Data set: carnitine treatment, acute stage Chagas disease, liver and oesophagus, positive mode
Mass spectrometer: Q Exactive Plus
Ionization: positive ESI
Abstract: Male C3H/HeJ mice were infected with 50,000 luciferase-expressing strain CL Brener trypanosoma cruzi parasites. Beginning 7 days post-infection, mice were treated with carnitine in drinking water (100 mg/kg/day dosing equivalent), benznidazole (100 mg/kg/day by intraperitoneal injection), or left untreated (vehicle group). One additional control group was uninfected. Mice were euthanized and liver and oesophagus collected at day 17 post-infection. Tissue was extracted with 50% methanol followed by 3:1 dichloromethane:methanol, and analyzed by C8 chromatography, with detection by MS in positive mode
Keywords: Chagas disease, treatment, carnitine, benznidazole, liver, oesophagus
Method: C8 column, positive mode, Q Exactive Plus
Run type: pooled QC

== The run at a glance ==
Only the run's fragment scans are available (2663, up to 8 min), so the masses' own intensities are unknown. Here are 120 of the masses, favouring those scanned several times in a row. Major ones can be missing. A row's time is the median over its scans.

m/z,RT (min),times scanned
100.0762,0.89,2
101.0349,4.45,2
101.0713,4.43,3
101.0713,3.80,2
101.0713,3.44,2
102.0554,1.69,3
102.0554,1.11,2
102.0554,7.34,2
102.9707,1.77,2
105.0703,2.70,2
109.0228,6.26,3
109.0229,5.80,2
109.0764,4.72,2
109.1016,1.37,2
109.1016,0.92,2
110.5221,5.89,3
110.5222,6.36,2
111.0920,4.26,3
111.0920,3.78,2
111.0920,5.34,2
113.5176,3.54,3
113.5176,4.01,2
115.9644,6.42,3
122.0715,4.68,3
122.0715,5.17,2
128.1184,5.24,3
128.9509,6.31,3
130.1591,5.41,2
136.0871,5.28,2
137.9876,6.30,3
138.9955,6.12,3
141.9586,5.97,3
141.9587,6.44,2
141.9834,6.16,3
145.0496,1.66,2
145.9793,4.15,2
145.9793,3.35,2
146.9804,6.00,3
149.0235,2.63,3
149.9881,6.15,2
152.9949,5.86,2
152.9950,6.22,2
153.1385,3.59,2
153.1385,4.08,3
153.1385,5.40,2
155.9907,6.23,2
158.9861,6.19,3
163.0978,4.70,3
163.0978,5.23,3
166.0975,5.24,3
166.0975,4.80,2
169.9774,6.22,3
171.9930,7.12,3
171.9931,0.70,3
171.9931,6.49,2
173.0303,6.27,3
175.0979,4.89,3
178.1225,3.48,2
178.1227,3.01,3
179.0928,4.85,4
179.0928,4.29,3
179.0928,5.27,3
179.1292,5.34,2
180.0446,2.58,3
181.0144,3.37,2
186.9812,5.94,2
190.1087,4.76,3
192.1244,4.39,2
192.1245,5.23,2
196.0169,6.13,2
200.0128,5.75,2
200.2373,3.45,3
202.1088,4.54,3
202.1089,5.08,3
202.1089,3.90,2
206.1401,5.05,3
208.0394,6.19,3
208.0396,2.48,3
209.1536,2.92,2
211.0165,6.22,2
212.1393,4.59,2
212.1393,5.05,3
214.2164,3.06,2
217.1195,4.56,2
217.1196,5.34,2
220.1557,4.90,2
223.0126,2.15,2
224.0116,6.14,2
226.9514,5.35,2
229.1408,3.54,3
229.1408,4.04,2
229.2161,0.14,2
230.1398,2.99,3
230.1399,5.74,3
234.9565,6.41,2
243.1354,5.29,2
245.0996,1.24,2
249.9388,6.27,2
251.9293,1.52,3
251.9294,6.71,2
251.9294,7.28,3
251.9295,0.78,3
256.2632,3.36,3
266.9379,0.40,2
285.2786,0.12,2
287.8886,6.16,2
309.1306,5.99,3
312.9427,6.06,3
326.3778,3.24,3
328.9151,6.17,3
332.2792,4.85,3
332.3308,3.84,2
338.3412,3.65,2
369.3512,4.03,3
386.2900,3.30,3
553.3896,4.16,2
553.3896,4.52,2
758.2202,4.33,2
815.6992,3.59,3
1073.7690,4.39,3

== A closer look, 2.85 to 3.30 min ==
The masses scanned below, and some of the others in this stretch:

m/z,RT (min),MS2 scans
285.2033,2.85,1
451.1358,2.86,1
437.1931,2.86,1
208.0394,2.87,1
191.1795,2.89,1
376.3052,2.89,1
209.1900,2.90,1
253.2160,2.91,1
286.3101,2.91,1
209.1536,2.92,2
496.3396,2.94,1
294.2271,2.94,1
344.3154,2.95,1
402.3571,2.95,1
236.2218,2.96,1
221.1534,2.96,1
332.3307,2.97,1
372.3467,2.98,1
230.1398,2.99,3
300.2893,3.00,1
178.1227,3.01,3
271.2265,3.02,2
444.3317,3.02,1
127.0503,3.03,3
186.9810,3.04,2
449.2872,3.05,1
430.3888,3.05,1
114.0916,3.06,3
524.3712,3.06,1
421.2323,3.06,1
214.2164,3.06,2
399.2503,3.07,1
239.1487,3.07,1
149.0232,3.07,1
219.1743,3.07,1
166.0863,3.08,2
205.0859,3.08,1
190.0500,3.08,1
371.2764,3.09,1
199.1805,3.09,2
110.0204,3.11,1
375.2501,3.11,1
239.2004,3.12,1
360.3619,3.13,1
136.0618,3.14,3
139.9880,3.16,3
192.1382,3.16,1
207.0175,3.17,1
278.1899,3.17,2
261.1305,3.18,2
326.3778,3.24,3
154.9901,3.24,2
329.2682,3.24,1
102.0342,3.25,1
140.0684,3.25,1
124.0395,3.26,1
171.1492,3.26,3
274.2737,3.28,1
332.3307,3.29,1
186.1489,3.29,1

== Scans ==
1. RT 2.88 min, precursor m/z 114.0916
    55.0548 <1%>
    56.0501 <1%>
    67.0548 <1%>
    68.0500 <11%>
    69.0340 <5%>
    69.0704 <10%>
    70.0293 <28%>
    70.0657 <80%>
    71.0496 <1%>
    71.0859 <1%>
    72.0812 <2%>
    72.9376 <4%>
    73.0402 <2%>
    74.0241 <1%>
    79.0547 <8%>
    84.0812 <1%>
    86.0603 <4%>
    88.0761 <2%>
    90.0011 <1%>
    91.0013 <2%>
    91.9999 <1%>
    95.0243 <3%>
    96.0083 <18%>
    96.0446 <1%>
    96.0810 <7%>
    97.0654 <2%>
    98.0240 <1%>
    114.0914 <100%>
Composition C6H12NO+; not identified further.
Assigned peaks:
114.0914 = C6H12NO+ (precursor)
96.0810 = C6H10N+ (loss of H2O)
86.0603 = C4H8NO+ (loss of C2H4)
79.0547 = C6H7+ (loss of H2O + NH3)
70.0657 = C4H8N+ (loss of C2H4O)
70.0293 = C3H4NO+ (loss of C3H8)
69.0704 = C5H9+ (loss of CH3NO)
69.0340 = C4H5O+ (loss of C2H7N)
68.0500 = C4H6N+ (loss of C2H6O)

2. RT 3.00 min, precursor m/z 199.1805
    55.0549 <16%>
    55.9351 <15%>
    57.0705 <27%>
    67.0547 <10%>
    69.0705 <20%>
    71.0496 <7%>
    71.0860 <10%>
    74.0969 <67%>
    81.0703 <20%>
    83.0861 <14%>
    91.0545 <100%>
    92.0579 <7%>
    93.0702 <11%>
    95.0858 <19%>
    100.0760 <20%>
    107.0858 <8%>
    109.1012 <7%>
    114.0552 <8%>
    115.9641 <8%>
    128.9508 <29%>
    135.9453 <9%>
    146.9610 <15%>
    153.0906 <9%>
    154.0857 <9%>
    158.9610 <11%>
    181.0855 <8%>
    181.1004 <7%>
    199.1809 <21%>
Best ion formula, uncertain: C11H23N2O+. Another ion of the same compound would help confirm this.
Assigned peaks:
199.1809 = C11H23N2O+ (precursor)
109.1012 = C8H13+ (loss of C3H10N2O)
107.0858 = C8H11+
100.0760 = C5H10NO+ (loss of C6H13N)
95.0858 = C7H11+
93.0702 = C7H9+
91.0545 = C7H7+
83.0861 = C6H11+
81.0703 = C6H9+
74.0969 = C4H12N+
71.0860 = C5H11+
71.0496 = C4H7O+
69.0705 = C5H9+
67.0547 = C5H7+
57.0705 = C4H9+
55.0549 = C4H7+

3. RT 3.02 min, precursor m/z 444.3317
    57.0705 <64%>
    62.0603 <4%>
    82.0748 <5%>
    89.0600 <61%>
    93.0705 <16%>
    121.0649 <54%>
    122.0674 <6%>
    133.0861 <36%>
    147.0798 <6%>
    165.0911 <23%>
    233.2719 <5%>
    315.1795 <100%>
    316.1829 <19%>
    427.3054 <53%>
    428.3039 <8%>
[M+NH4]+ of C24H42O6, probably CC(C)(C)CC(C)(C)c1ccc(OCCOCCOCCOCCOCCO)cc1. Likely class: Benzene and substituted derivatives.
Assigned peaks:
427.3054 = C24H43O6+ (loss of NH3)
315.1795 = C16H27O6+
165.0911 = C10H13O2+
147.0798 = C10H11O+
121.0649 = C8H9O+
93.0705 = C7H9+
57.0705 = C4H9+
Chance of each structure for C24H42O6 [M+NH4]+:
CC(C)(C)CC(C)(C)c1ccc(OCCOCCOCCOCCOCCO)cc1 0.75
other 0.25

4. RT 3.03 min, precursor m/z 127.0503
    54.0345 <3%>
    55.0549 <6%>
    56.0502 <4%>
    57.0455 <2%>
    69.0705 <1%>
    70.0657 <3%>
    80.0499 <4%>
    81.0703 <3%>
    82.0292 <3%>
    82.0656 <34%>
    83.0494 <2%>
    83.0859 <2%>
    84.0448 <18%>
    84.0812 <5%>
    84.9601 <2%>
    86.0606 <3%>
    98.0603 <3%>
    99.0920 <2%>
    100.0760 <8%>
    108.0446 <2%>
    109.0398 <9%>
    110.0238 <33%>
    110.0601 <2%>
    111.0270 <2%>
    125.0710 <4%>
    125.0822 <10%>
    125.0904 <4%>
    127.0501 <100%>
Likely formula C5H6N2O2 ([M+H]+, ion C5H7N2O2+).
Assigned peaks:
127.0501 = C5H7N2O2+ (precursor)
110.0238 = C5H4NO2+ (loss of NH3)
109.0398 = C5H5N2O+ (loss of H2O)
84.0448 = C4H6NO+ (loss of HNCO)
82.0292 = C4H4NO+ (loss of CH3NO)
57.0455 = C2H5N2+ (loss of C3H2O2)
56.0502 = C3H6N+ (loss of C2HNO2)
55.0549 = C4H7+ (loss of CN2O2)
54.0345 = C3H4N+ (loss of C2H3NO2)
Chance of each structure for C5H6N2O2 [M+H]+:
Thymine, Cc1cnc(O)nc1O 0.29
6-methyl-5H-pyrimidine-2,4-dione, CC1=NC(=O)NC(=O)C1 0.06
other 0.65

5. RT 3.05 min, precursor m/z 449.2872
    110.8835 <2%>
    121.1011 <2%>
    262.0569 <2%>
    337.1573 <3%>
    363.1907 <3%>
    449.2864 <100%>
Elutes with scan 3, and together they fit one molecule, C24H42O6, as [M+NH4]+ there and [M+Na]+ here. That would make the ion C24H42NaO6+.

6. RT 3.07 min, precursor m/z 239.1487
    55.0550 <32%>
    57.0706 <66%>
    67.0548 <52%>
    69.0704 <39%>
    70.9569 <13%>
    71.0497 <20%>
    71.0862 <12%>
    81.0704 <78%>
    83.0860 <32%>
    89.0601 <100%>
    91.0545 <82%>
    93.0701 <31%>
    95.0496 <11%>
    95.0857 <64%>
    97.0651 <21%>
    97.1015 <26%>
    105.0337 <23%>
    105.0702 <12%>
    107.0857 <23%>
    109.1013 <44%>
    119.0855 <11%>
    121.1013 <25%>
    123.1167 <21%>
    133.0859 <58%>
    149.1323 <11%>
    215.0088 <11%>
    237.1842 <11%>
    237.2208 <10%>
Best ion formula, uncertain: C10H23O6+.
Assigned peaks:
133.0859 = C6H13O3+
123.1167 = C9H15+
121.1013 = C9H13+
119.0855 = C9H11+
109.1013 = C8H13+
107.0857 = C8H11+
105.0702 = C8H9+
105.0337 = C7H5O+
97.1015 = C7H13+
97.0651 = C6H9O+
95.0857 = C7H11+
95.0496 = C6H7O+
93.0701 = C7H9+
91.0545 = C7H7+
89.0601 = C4H9O2+
83.0860 = C6H11+
81.0704 = C6H9+
71.0862 = C5H11+
71.0497 = C4H7O+
69.0704 = C5H9+
67.0548 = C5H7+
57.0706 = C4H9+
55.0550 = C4H7+
Chance of each structure for C10H22O6 [M+H]+:
pentaethylene glycol, OCCOCCOCCOCCOCCO 0.18
other 0.82

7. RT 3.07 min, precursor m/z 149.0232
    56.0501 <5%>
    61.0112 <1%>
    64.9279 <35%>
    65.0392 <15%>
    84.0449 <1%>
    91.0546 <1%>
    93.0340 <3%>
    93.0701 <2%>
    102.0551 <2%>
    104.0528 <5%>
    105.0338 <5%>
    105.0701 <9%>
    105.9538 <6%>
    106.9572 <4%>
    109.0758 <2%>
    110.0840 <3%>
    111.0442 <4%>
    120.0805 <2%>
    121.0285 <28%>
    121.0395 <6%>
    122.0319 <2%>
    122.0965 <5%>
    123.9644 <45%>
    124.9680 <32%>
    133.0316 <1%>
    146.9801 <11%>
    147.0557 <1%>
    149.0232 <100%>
Best ion formula, uncertain: C8H5O3+.

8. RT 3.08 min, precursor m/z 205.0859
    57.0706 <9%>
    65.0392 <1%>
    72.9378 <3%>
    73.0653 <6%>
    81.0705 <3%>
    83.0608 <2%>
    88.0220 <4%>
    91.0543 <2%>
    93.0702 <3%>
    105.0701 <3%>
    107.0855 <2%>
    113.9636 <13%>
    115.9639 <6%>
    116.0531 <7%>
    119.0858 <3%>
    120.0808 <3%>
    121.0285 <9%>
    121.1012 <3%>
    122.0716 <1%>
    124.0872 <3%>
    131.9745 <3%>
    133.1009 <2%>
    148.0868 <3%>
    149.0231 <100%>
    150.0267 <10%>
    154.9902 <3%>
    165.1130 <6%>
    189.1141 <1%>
Likely formula C12H12O3 ([M+H]+, ion C12H13O3+).
Assigned peaks:
149.0231 = C8H5O3+ (loss of C4H8)
121.0285 = C7H5O2+ (loss of C5H8O)
73.0653 = C4H9O+
57.0706 = C4H9+
Chance of each structure for C12H14O4 [M+H-H2O]+:
4-butoxycarbonylbenzoic acid, CCCCOC(=O)c1ccc(C(=O)O)cc1 0.10
Monobutyl phthalate, CCCCOC(=O)c1ccccc1C(=O)O 0.08
other 0.82

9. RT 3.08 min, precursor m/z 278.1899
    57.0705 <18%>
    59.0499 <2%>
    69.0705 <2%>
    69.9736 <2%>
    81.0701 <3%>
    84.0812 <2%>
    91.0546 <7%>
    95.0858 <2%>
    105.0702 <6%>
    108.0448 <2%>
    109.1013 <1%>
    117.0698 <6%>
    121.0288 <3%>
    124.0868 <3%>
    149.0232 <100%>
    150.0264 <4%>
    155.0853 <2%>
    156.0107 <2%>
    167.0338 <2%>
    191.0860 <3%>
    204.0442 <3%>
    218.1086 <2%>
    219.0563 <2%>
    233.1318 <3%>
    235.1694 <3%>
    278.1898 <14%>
Composition C20H24N+; not identified further. Much of the strong signal is not assigned to this ion.

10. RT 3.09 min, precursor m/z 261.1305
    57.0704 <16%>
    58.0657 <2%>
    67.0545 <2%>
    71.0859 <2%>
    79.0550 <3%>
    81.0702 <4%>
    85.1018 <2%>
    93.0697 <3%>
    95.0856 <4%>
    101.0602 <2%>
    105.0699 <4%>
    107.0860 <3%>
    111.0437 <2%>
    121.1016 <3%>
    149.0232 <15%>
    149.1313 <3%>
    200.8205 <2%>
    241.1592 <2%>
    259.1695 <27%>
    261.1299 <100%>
Best ion formula, uncertain: C10H22NaO6+. Another ion of the same compound would help confirm this.

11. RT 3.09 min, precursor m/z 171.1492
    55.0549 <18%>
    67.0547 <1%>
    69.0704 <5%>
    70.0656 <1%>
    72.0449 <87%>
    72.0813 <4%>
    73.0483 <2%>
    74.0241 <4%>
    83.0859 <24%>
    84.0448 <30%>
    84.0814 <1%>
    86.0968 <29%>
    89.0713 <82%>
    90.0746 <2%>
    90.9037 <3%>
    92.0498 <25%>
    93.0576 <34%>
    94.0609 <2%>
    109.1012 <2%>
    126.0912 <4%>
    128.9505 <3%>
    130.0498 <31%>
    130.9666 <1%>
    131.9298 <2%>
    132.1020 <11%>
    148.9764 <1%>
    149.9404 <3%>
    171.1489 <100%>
Likely formula C9H18N2O ([M+H]+, ion C9H19N2O+).
Assigned peaks:
171.1489 = C9H19N2O+ (precursor)
126.0912 = C7H12NO+ (loss of C2H7N)
93.0576 = C6H7N+•
92.0498 = C6H6N+
89.0713 = C3H9N2O+ (loss of C6H10)
86.0968 = C5H12N+ (loss of C4H7NO)
84.0448 = C4H6NO+ (loss of C5H13N)
83.0859 = C6H11+ (loss of C3H8N2O)
72.0813 = C4H10N+ (loss of C5H9NO)
72.0449 = C3H6NO+ (loss of C6H13N)
69.0704 = C5H9+
55.0549 = C4H7+
Chance of each structure for C9H18N2O [M+H]+:
3-Cyclohexyl-1,1-dimethylurea, CN(C)C(=O)NC1CCCCC1 0.35
other 0.65

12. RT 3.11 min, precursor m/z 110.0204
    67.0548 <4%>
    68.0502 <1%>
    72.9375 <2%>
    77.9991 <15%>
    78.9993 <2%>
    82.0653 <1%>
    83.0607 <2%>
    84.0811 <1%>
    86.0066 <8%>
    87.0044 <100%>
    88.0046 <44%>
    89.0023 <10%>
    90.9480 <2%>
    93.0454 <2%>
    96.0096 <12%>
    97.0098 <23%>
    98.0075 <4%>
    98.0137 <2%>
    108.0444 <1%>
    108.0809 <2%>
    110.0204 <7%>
Reads as inorganic or metal-containing ion.

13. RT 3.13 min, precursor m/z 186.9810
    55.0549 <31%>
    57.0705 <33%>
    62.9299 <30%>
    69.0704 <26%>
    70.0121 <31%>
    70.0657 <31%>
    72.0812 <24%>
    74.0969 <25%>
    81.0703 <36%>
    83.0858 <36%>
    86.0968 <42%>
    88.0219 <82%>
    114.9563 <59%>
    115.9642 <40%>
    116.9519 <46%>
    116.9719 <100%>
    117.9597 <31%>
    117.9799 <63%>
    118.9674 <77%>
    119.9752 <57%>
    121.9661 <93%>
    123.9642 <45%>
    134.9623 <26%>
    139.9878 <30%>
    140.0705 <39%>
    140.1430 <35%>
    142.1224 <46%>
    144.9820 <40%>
Formula: undetermined. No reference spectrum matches.

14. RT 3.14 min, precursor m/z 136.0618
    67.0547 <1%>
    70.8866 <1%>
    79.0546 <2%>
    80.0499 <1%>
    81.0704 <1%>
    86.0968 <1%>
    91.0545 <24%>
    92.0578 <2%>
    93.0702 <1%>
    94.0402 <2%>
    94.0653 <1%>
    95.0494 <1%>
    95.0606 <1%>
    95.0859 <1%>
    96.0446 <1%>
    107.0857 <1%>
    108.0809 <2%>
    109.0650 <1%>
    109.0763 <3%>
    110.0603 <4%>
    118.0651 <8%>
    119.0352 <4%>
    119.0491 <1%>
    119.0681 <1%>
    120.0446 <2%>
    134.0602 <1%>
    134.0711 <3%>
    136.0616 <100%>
Best ion formula, uncertain: C5H6N5+.

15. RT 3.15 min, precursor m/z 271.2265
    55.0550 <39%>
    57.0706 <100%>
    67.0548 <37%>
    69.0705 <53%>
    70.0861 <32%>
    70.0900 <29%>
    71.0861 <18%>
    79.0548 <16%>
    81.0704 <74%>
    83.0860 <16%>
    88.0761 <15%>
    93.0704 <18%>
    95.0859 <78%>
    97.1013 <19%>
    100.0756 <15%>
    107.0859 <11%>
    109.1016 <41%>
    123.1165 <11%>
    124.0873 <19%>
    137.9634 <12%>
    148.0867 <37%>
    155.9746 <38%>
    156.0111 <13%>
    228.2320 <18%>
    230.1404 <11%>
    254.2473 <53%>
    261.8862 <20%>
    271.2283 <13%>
Likely formula C16H30O3 ([M+H]+, ion C16H31O3+).
Assigned peaks:
271.2283 = C16H31O3+ (precursor)
123.1165 = C9H15+
109.1016 = C8H13+
107.0859 = C8H11+
97.1013 = C7H13+
95.0859 = C7H11+
93.0704 = C7H9+
83.0860 = C6H11+
81.0704 = C6H9+
79.0548 = C6H7+
71.0861 = C5H11+
69.0705 = C5H9+
67.0548 = C5H7+
57.0706 = C4H9+
55.0550 = C4H7+

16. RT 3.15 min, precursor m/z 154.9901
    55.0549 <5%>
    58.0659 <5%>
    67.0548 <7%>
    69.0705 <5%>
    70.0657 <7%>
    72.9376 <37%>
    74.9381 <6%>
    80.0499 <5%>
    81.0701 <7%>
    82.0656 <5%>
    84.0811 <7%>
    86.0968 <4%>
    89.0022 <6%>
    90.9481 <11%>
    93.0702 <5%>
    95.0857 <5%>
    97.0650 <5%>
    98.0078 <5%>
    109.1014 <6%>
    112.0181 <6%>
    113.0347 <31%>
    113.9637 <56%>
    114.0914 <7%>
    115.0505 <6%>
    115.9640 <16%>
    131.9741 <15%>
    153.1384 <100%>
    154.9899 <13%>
Reads as inorganic or metal-containing ion. A better scan would help confirm this.

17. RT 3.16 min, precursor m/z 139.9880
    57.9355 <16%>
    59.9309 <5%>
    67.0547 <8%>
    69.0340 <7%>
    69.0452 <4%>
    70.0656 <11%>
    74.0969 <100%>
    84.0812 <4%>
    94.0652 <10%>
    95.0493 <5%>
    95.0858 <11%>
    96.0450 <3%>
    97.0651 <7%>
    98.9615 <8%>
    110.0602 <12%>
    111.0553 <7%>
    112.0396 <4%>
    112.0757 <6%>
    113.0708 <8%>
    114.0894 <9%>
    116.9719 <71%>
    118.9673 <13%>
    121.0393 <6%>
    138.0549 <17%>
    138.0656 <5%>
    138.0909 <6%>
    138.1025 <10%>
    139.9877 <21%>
Reads as inorganic or metal-containing ion. A better scan would help confirm this.

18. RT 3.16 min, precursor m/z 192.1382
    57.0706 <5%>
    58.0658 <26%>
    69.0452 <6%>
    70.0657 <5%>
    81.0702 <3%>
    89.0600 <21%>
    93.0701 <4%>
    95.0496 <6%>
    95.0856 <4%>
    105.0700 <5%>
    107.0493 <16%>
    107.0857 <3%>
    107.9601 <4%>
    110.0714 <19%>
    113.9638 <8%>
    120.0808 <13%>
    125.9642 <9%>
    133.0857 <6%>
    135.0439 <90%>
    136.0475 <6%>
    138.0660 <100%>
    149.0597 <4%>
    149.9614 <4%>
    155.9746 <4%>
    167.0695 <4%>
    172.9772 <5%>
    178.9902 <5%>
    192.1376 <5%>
Best ion formula, uncertain: C12H18NO+. A better scan would help confirm this. Much of the strong signal is not assigned to this ion.

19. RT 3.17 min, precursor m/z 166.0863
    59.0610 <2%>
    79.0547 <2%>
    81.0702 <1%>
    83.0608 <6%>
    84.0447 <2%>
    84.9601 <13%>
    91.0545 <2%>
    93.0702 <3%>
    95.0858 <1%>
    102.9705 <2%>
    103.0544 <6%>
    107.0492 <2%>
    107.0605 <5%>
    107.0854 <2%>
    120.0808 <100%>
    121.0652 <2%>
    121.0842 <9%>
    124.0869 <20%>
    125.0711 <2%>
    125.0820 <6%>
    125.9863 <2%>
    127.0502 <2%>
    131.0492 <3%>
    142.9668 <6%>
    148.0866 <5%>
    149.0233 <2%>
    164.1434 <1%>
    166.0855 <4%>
[M+H]+ of C9H11NO2, probably Phenylalanine, NC(Cc1ccccc1)C(=O)O. Likely class: Carboxylic acids and derivatives.
Assigned peaks:
166.0855 = C9H12NO2+ (precursor)
120.0808 = C8H10N+ phenylalanine immonium
103.0544 = C8H7+ (loss of CH5NO2)
Chance of each structure for C9H11NO2 [M+H]+:
Phenylalanine, NC(Cc1ccccc1)C(=O)O 0.88
other 0.12

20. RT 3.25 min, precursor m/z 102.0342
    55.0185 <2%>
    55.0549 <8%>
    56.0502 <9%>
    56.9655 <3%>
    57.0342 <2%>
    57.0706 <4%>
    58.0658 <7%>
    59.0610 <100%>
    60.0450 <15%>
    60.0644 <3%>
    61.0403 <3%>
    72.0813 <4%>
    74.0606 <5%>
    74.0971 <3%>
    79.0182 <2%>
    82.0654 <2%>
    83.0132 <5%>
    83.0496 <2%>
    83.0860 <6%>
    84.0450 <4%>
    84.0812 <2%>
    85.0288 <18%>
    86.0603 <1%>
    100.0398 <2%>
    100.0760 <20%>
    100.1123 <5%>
Formula: undetermined. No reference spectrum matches.

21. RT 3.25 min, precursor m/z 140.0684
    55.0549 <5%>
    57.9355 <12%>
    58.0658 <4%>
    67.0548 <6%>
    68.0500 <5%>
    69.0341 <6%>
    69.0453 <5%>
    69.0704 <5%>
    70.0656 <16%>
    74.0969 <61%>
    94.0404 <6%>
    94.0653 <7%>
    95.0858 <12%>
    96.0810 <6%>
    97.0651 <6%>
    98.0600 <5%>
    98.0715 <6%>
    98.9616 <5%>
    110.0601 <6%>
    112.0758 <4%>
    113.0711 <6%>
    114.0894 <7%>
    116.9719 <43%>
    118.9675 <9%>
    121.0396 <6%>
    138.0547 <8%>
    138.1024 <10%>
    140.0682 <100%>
Best ion formula, uncertain: C5H11NNaO2+. This spectrum alone may not be enough to confirm it.

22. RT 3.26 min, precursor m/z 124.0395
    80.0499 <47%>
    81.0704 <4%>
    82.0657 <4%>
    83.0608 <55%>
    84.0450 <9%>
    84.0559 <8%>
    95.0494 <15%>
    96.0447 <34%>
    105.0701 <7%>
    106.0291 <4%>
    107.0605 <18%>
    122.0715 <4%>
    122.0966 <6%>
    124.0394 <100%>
Best ion formula, uncertain: C6H6NO2+. This spectrum alone may not be enough to confirm it.

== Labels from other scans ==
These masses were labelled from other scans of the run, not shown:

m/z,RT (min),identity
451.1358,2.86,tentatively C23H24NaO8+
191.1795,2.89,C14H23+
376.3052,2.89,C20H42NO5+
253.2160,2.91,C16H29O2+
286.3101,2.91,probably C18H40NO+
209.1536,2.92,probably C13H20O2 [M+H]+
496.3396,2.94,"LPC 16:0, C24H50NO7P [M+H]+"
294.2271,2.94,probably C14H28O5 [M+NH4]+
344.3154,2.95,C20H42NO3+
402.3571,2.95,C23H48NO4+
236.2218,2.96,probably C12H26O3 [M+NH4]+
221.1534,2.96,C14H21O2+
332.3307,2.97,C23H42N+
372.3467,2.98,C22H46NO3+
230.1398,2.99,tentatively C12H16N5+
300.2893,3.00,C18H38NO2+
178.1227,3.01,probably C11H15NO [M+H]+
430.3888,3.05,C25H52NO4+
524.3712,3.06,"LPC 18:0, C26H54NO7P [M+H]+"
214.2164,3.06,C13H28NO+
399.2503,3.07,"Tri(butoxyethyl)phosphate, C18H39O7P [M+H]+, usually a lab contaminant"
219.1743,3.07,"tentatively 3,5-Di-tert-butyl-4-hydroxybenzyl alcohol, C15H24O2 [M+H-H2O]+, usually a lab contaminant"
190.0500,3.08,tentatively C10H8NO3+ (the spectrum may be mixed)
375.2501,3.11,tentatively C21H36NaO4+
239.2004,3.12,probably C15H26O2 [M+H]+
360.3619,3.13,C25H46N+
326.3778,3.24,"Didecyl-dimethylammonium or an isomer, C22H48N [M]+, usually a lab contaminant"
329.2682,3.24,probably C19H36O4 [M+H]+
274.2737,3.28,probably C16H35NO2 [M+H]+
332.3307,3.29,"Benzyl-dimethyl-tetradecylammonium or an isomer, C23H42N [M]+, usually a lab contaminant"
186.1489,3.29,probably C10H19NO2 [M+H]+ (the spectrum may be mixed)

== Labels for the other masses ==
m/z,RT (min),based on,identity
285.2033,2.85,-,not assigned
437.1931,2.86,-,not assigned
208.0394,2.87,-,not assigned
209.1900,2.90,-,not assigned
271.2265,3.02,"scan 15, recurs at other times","probably C16H30O3 [M+H]+ (perhaps background, or a peak's tail)"
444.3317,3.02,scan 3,"likely CC(C)(C)CC(C)(C)c1ccc(OCCOCCOCCOCCOCCO)cc1, C24H42O6 [M+NH4]+, usually a lab contaminant"
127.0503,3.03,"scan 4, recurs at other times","probably C5H6N2O2 [M+H]+ (perhaps background, or a peak's tail)"
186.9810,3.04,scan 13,not assigned
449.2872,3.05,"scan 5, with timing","probably [M+Na]+ of the molecule that gives 444.3317 (likely CC(C)(C)CC(C)(C)c1ccc(OCCOCCOCCOCCOCCO)cc1), usually a lab contaminant"
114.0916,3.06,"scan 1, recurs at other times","C6H12NO+ (perhaps background, or a peak's tail)"
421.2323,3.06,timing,"probably [M+Na]+ of the molecule that gives 399.2503 (Tri(butoxyethyl)phosphate), usually a lab contaminant"
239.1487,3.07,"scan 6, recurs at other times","tentatively C10H23O6+ (perhaps background, or a peak's tail)"
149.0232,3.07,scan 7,tentatively C8H5O3+
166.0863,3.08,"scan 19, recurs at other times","likely Phenylalanine, C9H11NO2 [M+H]+ (perhaps background, or a peak's tail)"
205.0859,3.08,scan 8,probably C12H12O3 [M+H]+
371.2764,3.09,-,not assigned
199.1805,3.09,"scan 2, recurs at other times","tentatively C11H23N2O+ (perhaps background, or a peak's tail)"
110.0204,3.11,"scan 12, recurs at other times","probably an inorganic or metal-containing ion (perhaps background, or a peak's tail)"
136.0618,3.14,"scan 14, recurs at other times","tentatively C5H6N5+ (perhaps background, or a peak's tail)"
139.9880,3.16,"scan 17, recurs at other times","probably an inorganic or metal-containing ion (perhaps background, or a peak's tail)"
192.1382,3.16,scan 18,tentatively C12H18NO+ (the spectrum may be mixed)
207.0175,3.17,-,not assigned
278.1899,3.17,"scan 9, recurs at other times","probably C20H24N+ (the spectrum may be mixed) (perhaps background, or a peak's tail)"
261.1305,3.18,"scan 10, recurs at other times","tentatively C10H22NaO6+ (perhaps background, or a peak's tail)"
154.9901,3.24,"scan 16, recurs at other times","probably an inorganic or metal-containing ion (perhaps background, or a peak's tail)"
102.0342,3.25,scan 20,not assigned
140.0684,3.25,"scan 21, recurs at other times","tentatively C5H11NNaO2+ (perhaps background, or a peak's tail)"
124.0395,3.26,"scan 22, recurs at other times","tentatively C6H6NO2+ (perhaps background, or a peak's tail)"
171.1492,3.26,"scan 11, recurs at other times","probably C9H18N2O [M+H]+ (perhaps background, or a peak's tail)"

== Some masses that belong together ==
- At 3.02 min, 2 masses probably come from one molecule, likely CC(C)(C)CC(C)(C)c1ccc(OCCOCCOCCOCCOCCO)cc1 (C24H42O6), usually a lab contaminant: 444.3317 [M+NH4]+ and 449.2872 [M+Na]+.
- At 3.07 min, 2 masses probably come from one molecule, Tri(butoxyethyl)phosphate (C18H39O7P), usually a lab contaminant: 399.2503 [M+H]+ and 421.2323 [M+Na]+.